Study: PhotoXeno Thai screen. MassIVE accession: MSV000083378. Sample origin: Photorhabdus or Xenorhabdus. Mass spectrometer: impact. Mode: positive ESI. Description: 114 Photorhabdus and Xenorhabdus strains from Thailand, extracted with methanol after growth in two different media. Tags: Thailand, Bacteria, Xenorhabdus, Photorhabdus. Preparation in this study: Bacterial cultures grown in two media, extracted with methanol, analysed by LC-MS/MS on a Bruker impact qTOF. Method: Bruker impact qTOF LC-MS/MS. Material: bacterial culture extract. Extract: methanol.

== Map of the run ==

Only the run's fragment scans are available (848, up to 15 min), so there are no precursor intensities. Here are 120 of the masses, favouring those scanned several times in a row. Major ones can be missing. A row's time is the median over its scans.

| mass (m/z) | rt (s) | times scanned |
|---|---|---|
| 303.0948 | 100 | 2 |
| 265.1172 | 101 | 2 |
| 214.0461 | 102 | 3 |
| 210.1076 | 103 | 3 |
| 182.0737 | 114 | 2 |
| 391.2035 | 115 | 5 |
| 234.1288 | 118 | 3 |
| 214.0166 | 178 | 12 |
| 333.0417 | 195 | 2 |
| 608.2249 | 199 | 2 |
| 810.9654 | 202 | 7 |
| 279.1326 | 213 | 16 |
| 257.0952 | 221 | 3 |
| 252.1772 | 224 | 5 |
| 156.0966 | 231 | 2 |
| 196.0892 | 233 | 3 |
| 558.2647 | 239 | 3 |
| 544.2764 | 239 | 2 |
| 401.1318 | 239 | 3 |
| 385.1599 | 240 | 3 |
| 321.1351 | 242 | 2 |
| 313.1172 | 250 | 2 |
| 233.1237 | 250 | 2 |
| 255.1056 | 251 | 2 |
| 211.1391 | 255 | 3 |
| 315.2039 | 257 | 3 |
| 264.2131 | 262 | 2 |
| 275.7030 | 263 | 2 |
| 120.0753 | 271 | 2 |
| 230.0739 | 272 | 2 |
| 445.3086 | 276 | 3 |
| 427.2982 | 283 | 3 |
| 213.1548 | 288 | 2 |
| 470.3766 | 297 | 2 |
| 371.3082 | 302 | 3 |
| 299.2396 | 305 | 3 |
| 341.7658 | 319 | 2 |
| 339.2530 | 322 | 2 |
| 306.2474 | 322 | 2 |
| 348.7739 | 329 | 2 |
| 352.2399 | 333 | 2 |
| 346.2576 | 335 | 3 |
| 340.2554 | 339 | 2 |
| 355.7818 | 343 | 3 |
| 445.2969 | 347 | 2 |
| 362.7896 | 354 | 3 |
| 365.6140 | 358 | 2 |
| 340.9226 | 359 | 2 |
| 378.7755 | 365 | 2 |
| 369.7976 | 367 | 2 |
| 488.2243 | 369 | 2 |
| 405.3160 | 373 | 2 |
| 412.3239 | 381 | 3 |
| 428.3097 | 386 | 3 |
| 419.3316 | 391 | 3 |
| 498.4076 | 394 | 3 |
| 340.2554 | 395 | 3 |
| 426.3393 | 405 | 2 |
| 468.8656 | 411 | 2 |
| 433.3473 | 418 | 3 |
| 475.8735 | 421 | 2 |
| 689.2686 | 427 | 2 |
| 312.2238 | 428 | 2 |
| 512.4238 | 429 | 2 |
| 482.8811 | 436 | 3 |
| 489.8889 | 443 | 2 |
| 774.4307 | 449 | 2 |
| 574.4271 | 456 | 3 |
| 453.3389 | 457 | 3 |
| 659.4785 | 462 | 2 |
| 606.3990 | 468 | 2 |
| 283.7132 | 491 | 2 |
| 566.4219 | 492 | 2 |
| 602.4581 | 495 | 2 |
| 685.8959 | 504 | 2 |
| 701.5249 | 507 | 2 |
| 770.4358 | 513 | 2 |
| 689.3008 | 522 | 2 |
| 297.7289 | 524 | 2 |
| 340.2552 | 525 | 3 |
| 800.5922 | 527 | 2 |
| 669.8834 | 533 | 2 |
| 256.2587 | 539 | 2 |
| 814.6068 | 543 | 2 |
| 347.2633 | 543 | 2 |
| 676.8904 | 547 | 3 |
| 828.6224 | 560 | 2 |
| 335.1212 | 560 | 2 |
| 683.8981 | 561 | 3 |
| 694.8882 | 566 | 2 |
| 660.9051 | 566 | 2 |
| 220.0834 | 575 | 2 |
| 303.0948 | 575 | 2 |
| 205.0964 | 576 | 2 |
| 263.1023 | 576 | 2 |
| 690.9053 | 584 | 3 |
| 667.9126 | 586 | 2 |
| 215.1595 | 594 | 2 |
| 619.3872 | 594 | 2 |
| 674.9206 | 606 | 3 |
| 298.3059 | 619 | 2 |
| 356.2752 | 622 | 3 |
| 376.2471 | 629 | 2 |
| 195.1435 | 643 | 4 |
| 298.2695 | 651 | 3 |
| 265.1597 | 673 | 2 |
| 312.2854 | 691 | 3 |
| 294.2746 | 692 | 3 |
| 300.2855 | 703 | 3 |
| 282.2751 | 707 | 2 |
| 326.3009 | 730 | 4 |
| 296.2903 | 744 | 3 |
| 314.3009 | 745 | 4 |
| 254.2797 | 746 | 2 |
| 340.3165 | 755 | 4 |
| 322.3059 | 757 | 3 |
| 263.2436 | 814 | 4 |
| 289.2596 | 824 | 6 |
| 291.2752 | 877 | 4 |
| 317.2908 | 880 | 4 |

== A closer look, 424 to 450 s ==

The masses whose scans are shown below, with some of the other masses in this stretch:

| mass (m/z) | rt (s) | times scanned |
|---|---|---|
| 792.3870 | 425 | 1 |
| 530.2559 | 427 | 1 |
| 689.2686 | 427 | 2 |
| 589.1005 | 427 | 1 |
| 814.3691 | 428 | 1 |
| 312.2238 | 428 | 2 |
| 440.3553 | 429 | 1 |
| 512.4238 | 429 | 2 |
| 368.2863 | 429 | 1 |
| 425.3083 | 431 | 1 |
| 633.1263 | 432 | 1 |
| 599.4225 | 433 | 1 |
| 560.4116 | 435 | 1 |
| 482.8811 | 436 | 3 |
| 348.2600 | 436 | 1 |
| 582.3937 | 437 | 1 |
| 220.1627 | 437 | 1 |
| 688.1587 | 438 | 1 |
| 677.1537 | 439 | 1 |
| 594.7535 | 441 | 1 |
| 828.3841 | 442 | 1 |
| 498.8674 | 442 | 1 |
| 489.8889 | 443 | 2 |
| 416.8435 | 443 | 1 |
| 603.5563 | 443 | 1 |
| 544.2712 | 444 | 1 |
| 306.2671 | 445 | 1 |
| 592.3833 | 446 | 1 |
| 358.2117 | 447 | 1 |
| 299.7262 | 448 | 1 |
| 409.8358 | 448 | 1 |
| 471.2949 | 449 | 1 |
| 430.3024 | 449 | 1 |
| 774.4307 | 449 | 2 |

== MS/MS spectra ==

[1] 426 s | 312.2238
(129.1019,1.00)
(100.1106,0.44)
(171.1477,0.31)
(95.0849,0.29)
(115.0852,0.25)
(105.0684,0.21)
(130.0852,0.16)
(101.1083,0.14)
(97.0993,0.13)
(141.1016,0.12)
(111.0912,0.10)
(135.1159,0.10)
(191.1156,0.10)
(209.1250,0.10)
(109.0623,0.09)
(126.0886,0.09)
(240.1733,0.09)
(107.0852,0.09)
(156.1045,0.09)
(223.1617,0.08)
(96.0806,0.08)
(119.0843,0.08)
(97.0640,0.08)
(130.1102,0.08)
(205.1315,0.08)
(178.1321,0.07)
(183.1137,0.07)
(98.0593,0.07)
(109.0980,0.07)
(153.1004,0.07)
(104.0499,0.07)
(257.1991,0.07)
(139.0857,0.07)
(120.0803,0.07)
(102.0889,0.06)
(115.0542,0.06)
Fragments with one fitting formula: 115.0852 C5H11N2O+, 101.1083 C5H13N2+, 100.1106 C6H14N+, 97.0993 C7H13+. No confident formula. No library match.

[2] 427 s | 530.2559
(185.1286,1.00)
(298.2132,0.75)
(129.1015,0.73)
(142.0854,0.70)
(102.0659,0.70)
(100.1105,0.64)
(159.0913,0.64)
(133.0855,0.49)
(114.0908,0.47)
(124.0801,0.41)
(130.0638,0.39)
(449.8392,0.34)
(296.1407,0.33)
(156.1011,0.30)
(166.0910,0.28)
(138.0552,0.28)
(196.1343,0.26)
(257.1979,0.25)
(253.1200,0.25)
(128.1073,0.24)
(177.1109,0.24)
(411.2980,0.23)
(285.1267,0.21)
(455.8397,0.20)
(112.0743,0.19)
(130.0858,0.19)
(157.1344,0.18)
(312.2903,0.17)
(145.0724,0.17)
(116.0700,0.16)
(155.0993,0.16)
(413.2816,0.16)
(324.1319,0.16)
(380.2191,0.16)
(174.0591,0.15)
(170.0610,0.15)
Fragments with one fitting formula: 157.1344 C8H17N2O+, 116.0700 C5H10NO2+, 100.1105 C6H14N+. No confident formula. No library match.

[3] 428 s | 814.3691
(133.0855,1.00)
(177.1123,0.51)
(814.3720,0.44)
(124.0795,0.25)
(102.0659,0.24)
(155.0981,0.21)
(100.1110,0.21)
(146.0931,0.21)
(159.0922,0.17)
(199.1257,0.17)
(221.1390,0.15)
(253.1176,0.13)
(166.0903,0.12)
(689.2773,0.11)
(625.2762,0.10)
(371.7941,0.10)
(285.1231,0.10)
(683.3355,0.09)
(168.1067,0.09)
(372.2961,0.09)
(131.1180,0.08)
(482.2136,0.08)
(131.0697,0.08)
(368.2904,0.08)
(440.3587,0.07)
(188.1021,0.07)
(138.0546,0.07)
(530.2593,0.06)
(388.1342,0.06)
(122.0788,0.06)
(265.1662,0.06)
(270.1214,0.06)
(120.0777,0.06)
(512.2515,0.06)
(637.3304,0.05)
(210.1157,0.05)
Fragments with one fitting formula: 122.0788 C4H12NO3+, 100.1110 C6H14N+. No confident formula. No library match.

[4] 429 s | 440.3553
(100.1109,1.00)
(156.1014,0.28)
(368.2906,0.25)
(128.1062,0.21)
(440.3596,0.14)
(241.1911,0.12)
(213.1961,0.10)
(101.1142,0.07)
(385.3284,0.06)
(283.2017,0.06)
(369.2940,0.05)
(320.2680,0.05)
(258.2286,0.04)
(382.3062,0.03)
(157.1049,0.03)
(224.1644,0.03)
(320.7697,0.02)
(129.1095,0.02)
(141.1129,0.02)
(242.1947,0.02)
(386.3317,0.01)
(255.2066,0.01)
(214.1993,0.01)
Fragments with one fitting formula: 100.1109 C6H14N+. No confident formula. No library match.

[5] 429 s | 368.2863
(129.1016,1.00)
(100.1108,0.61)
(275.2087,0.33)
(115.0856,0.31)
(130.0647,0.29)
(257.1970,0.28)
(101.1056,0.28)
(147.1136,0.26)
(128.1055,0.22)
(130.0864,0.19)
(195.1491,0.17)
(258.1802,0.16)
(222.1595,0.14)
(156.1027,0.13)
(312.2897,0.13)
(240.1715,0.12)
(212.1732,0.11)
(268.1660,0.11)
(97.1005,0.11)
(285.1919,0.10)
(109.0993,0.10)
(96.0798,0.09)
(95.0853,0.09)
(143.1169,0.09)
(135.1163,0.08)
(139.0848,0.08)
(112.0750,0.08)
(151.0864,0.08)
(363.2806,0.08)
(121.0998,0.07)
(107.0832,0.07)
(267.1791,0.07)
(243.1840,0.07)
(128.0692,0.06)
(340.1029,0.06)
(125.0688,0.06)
Fragments with one fitting formula: 156.1027 C8H14NO2+, 115.0856 C5H11N2O+, 101.1056 C5H13N2+, 100.1108 C6H14N+, 97.1005 C7H13+. Tentative formulas, best first: C20H38N3O3+, score 0.19. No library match.

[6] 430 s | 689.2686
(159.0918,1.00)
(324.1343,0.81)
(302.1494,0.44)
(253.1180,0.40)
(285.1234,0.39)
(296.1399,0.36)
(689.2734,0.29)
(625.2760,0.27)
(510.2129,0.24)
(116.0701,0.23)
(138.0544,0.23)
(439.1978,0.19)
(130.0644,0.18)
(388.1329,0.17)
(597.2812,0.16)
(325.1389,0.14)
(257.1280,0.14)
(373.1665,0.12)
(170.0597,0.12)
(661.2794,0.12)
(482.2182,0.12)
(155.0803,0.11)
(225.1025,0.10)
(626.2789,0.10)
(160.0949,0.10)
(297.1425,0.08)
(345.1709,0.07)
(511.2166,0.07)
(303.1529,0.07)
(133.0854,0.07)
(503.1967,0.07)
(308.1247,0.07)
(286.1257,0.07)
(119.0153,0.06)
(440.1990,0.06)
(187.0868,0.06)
Tentative composition C35H41N6O7S+. Confidence 0.59.
Annotated peaks:
  116.0701: C5H10NO2+
  119.0153: C4H7O2S+
  130.0644: C9H8N+
  138.0544: C7H8NO2+
  155.0803: C7H11N2O2+
  159.0918: C10H11N2+
  661.2794: C34H41N6O6S+ (CO lost)
  689.2734: precursor

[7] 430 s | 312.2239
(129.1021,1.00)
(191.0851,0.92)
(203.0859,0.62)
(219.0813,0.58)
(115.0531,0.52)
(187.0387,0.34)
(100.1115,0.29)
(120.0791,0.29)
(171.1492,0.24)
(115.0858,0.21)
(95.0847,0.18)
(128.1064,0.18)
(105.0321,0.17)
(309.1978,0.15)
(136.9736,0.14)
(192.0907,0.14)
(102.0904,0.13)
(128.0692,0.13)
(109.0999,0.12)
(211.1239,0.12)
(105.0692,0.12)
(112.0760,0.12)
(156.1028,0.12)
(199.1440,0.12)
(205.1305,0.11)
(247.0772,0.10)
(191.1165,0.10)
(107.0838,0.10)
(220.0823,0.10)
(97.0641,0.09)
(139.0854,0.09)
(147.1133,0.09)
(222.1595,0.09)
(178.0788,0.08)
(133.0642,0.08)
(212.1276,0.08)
Fragments with one fitting formula: 115.0858 C5H11N2O+, 100.1115 C6H14N+. No confident formula. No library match.

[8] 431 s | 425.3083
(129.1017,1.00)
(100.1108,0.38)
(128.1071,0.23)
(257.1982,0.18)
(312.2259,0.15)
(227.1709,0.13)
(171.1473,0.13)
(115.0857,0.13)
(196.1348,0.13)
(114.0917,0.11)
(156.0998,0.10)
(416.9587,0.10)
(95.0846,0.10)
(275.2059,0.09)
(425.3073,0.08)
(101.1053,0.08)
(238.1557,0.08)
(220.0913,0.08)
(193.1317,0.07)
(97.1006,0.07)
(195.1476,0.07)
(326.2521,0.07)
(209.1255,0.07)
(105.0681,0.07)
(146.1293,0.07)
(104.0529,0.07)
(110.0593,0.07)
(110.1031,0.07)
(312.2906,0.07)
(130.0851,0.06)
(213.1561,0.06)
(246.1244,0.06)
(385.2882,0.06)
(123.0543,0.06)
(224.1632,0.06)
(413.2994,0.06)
Fragments with one fitting formula: 146.1293 C6H16N3O+, 115.0857 C5H11N2O+, 101.1053 C5H13N2+, 100.1108 C6H14N+, 97.1006 C7H13+. No confident formula. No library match.

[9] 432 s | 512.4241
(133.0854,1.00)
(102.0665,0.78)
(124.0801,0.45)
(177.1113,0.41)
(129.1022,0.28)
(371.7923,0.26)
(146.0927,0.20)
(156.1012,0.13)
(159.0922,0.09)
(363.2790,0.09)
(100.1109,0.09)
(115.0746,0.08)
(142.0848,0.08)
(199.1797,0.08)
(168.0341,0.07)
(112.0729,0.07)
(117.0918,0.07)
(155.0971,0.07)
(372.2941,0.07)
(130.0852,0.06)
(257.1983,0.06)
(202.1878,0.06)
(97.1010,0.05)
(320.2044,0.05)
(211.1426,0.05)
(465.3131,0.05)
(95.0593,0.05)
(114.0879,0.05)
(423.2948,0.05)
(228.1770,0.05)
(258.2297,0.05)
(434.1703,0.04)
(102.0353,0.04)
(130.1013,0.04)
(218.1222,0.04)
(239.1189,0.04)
Fragments with one fitting formula: 100.1109 C6H14N+, 97.1010 C7H13+. No confident formula. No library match.

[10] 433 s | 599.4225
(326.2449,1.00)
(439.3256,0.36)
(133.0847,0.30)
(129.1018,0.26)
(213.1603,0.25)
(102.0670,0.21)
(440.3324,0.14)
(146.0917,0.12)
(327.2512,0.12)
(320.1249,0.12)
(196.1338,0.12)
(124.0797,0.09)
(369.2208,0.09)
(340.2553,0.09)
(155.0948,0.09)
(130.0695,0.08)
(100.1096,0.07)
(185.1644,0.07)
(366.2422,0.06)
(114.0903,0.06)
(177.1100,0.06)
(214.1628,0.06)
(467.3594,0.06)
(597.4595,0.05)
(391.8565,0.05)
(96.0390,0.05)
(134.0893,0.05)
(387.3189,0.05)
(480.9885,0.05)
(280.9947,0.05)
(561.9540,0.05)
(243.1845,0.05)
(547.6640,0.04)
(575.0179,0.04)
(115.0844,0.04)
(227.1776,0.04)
Tentative composition C33H55N6O4+. Confidence 0.58.
Annotated peaks:
  100.1096: C6H14N+
  114.0903: C6H12NO+
  129.1018: C6H13N2O+
  146.0917: C5H12N3O2+
  185.1644: C10H21N2O+
  196.1338: C11H18NO2+
  227.1776: C17H23+
  243.1845: C16H23N2+
  320.1249: C20H18NO3+
  340.2553: C18H34N3O3+
  366.2422: C24H32NO2+
  369.2208: C16H29N6O4+
Ranked candidates for C33H54N6O4 [M+H]+:
  Rhabdopeptide 8, CNC(C(=O)NC(CC(C)C)C(=O)NC(C(=O)N(C)C(C(=O)NCCc1c[nH]c2ccccc12)C(C)C)C(C)C)C(C)C 0.20
  Rhabdopeptide I, CNC(C(=O)NC(C(=O)N(C)C(C(=O)N(C)C(C(=O)NCCc1c[nH]c2ccccc12)C(C)C)C(C)C)C(C)C)C(C)C 0.14
  something else 0.66

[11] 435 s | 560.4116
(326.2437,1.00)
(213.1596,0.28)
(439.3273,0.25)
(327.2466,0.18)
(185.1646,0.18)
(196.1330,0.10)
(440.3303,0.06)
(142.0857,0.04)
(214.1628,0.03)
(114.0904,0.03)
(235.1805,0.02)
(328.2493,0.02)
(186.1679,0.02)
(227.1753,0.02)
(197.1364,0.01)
[M+H]+ of C31H53N5O4; a weak lead is CNC(C(=O)NC(C(=O)N(C)C(C(=O)N(C)C(C(=O)NCCc1ccccc1)C(C)C)C(C)C)C(C)C)C(C)C or something close to it. Confidence 0.55. Likely class: Carboxylic acids and derivatives.
Annotated peaks:
  142.0857: C7H12NO2+
  185.1646: C10H21N2O+
  196.1330: C11H18NO2+
  213.1596: C11H21N2O2+

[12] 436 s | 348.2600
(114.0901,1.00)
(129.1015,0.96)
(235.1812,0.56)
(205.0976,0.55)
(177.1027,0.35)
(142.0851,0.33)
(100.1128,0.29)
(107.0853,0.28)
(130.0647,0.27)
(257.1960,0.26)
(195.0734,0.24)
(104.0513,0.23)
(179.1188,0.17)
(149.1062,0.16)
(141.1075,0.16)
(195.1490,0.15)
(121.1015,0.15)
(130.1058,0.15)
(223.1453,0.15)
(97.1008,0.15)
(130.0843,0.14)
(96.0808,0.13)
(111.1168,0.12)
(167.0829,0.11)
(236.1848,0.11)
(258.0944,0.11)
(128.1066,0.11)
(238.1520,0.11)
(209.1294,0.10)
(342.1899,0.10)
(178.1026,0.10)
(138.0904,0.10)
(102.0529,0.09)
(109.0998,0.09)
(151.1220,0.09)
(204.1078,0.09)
Neutral losses: C3H9NO2 to 257.1960. Fragments with one fitting formula: 121.1015 C9H13+, 111.1168 C8H15+, 102.0529 C4H8NO2+, 100.1128 C6H14N+, 97.1008 C7H13+, 96.0808 C6H10N+. No confident formula. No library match.

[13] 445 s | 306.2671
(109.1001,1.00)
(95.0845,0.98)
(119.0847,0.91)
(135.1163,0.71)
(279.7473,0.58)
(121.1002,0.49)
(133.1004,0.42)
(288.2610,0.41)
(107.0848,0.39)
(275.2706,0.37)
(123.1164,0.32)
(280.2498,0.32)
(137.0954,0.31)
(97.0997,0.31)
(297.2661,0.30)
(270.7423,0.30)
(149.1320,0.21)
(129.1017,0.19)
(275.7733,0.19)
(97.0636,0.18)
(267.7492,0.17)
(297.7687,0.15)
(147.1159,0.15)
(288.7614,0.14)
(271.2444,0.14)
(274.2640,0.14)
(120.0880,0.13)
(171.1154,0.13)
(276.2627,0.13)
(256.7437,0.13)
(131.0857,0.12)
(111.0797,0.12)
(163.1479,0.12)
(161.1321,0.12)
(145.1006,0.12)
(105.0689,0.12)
Fragments with one fitting formula: 97.0997 C7H13+. No confident formula. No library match.

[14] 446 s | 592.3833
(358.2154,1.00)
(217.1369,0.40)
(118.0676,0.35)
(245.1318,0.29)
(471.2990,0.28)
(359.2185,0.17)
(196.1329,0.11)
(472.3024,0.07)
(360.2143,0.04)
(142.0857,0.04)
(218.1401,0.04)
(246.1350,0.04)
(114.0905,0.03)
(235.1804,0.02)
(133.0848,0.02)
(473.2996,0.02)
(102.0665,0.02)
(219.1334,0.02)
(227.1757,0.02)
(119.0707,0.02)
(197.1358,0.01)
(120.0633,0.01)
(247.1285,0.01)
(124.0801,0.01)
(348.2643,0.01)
[M+H]+ of C31H53N5O4S; a weak lead is CSCCC(C(=O)N(C)C(C(=O)N(C)C(C(=O)NCCc1ccccc1)C(C)C)C(C)C)N(C)C(=O)C(N)C(C)C or something close to it. Confidence 0.50.
Annotated peaks:
  118.0676: C5H12NS+
  142.0857: C7H12NO2+
  196.1329: C11H18NO2+
  217.1369: C10H21N2OS+
Ranked candidates for C31H53N5O4S [M+H]+:
  CSCCC(C(=O)N(C)C(C(=O)N(C)C(C(=O)NCCc1ccccc1)C(C)C)C(C)C)N(C)C(=O)C(N)C(C)C 0.10
  something else 0.90

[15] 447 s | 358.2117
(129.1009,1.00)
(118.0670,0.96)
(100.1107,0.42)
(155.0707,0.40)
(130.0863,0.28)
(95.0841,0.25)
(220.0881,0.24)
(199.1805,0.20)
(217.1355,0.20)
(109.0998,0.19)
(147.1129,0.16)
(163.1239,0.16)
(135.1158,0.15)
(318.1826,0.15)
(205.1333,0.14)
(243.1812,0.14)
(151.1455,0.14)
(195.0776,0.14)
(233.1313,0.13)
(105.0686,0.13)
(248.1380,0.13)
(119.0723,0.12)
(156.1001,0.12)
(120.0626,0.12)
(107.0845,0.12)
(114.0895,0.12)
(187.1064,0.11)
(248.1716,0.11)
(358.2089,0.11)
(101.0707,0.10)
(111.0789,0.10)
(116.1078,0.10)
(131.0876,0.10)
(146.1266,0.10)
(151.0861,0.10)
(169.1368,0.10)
Fragments with one fitting formula: 146.1266 C6H16N3O+, 101.0707 C4H9N2O+, 100.1107 C6H14N+. No confident formula. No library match.

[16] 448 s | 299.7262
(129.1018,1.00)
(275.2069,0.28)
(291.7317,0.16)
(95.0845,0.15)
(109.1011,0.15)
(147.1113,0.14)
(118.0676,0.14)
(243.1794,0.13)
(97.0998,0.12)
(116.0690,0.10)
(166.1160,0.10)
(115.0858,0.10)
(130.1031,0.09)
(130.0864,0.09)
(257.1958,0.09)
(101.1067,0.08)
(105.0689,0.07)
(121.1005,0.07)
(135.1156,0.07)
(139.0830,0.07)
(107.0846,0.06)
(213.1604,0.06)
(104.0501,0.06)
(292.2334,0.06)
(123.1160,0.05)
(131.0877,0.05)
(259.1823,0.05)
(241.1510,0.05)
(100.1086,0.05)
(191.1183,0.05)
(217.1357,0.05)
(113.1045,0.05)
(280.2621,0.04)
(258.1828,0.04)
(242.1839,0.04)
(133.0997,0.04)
Fragments with one fitting formula: 97.0998 C7H13+. No confident formula. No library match.

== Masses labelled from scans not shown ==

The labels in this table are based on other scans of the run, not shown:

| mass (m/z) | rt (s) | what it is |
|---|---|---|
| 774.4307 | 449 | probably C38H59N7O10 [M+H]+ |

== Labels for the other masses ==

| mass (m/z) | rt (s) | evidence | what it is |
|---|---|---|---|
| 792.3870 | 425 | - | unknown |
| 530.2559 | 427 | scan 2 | unknown |
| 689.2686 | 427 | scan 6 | tentatively C35H41N6O7S+ |
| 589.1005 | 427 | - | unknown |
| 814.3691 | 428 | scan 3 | unknown |
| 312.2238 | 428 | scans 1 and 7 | unknown |
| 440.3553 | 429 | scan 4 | unknown |
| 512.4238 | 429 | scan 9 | unknown |
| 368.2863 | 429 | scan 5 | unknown |
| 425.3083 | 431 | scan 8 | unknown |
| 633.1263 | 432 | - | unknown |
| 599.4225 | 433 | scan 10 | tentatively C33H55N6O4+ |
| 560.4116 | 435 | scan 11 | tentatively CNC(C(=O)NC(C(=O)N(C)C(C(=O)N(C)C(C(=O)NCCc1ccccc1)C(C)C)C(C)C)C(C)C)C(C)C or an isomer, C31H53N5O4 [M+H]+ |
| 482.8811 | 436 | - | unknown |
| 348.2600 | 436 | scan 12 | unknown |
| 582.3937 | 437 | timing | probably [M+Na]+ of the molecule that gives 560.4116 (C31H53N5O4) |
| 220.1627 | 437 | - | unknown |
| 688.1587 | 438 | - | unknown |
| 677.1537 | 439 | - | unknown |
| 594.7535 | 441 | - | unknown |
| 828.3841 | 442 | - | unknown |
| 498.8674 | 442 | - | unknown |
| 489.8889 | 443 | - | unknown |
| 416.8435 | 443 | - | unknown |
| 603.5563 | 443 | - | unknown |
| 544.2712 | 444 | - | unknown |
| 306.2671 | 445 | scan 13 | unknown |
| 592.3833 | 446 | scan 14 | tentatively CSCCC(C(=O)N(C)C(C(=O)N(C)C(C(=O)NCCc1ccccc1)C(C)C)C(C)C)N(C)C(=O)C(N)C(C)C or an isomer, C31H53N5O4S [M+H]+ |
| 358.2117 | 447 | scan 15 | unknown |
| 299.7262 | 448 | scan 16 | unknown |
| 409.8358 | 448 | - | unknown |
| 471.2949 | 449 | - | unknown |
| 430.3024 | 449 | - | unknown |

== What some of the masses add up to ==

- At 435 s, 2 masses probably come from one molecule, tentatively CNC(C(=O)NC(C(=O)N(C)C(C(=O)N(C)C(C(=O)NCCc1ccccc1)C(C)C)C(C)C)C(C)C)C(C)C or an isomer (C31H53N5O4): 560.4116 [M+H]+ and 582.3937 [M+Na]+.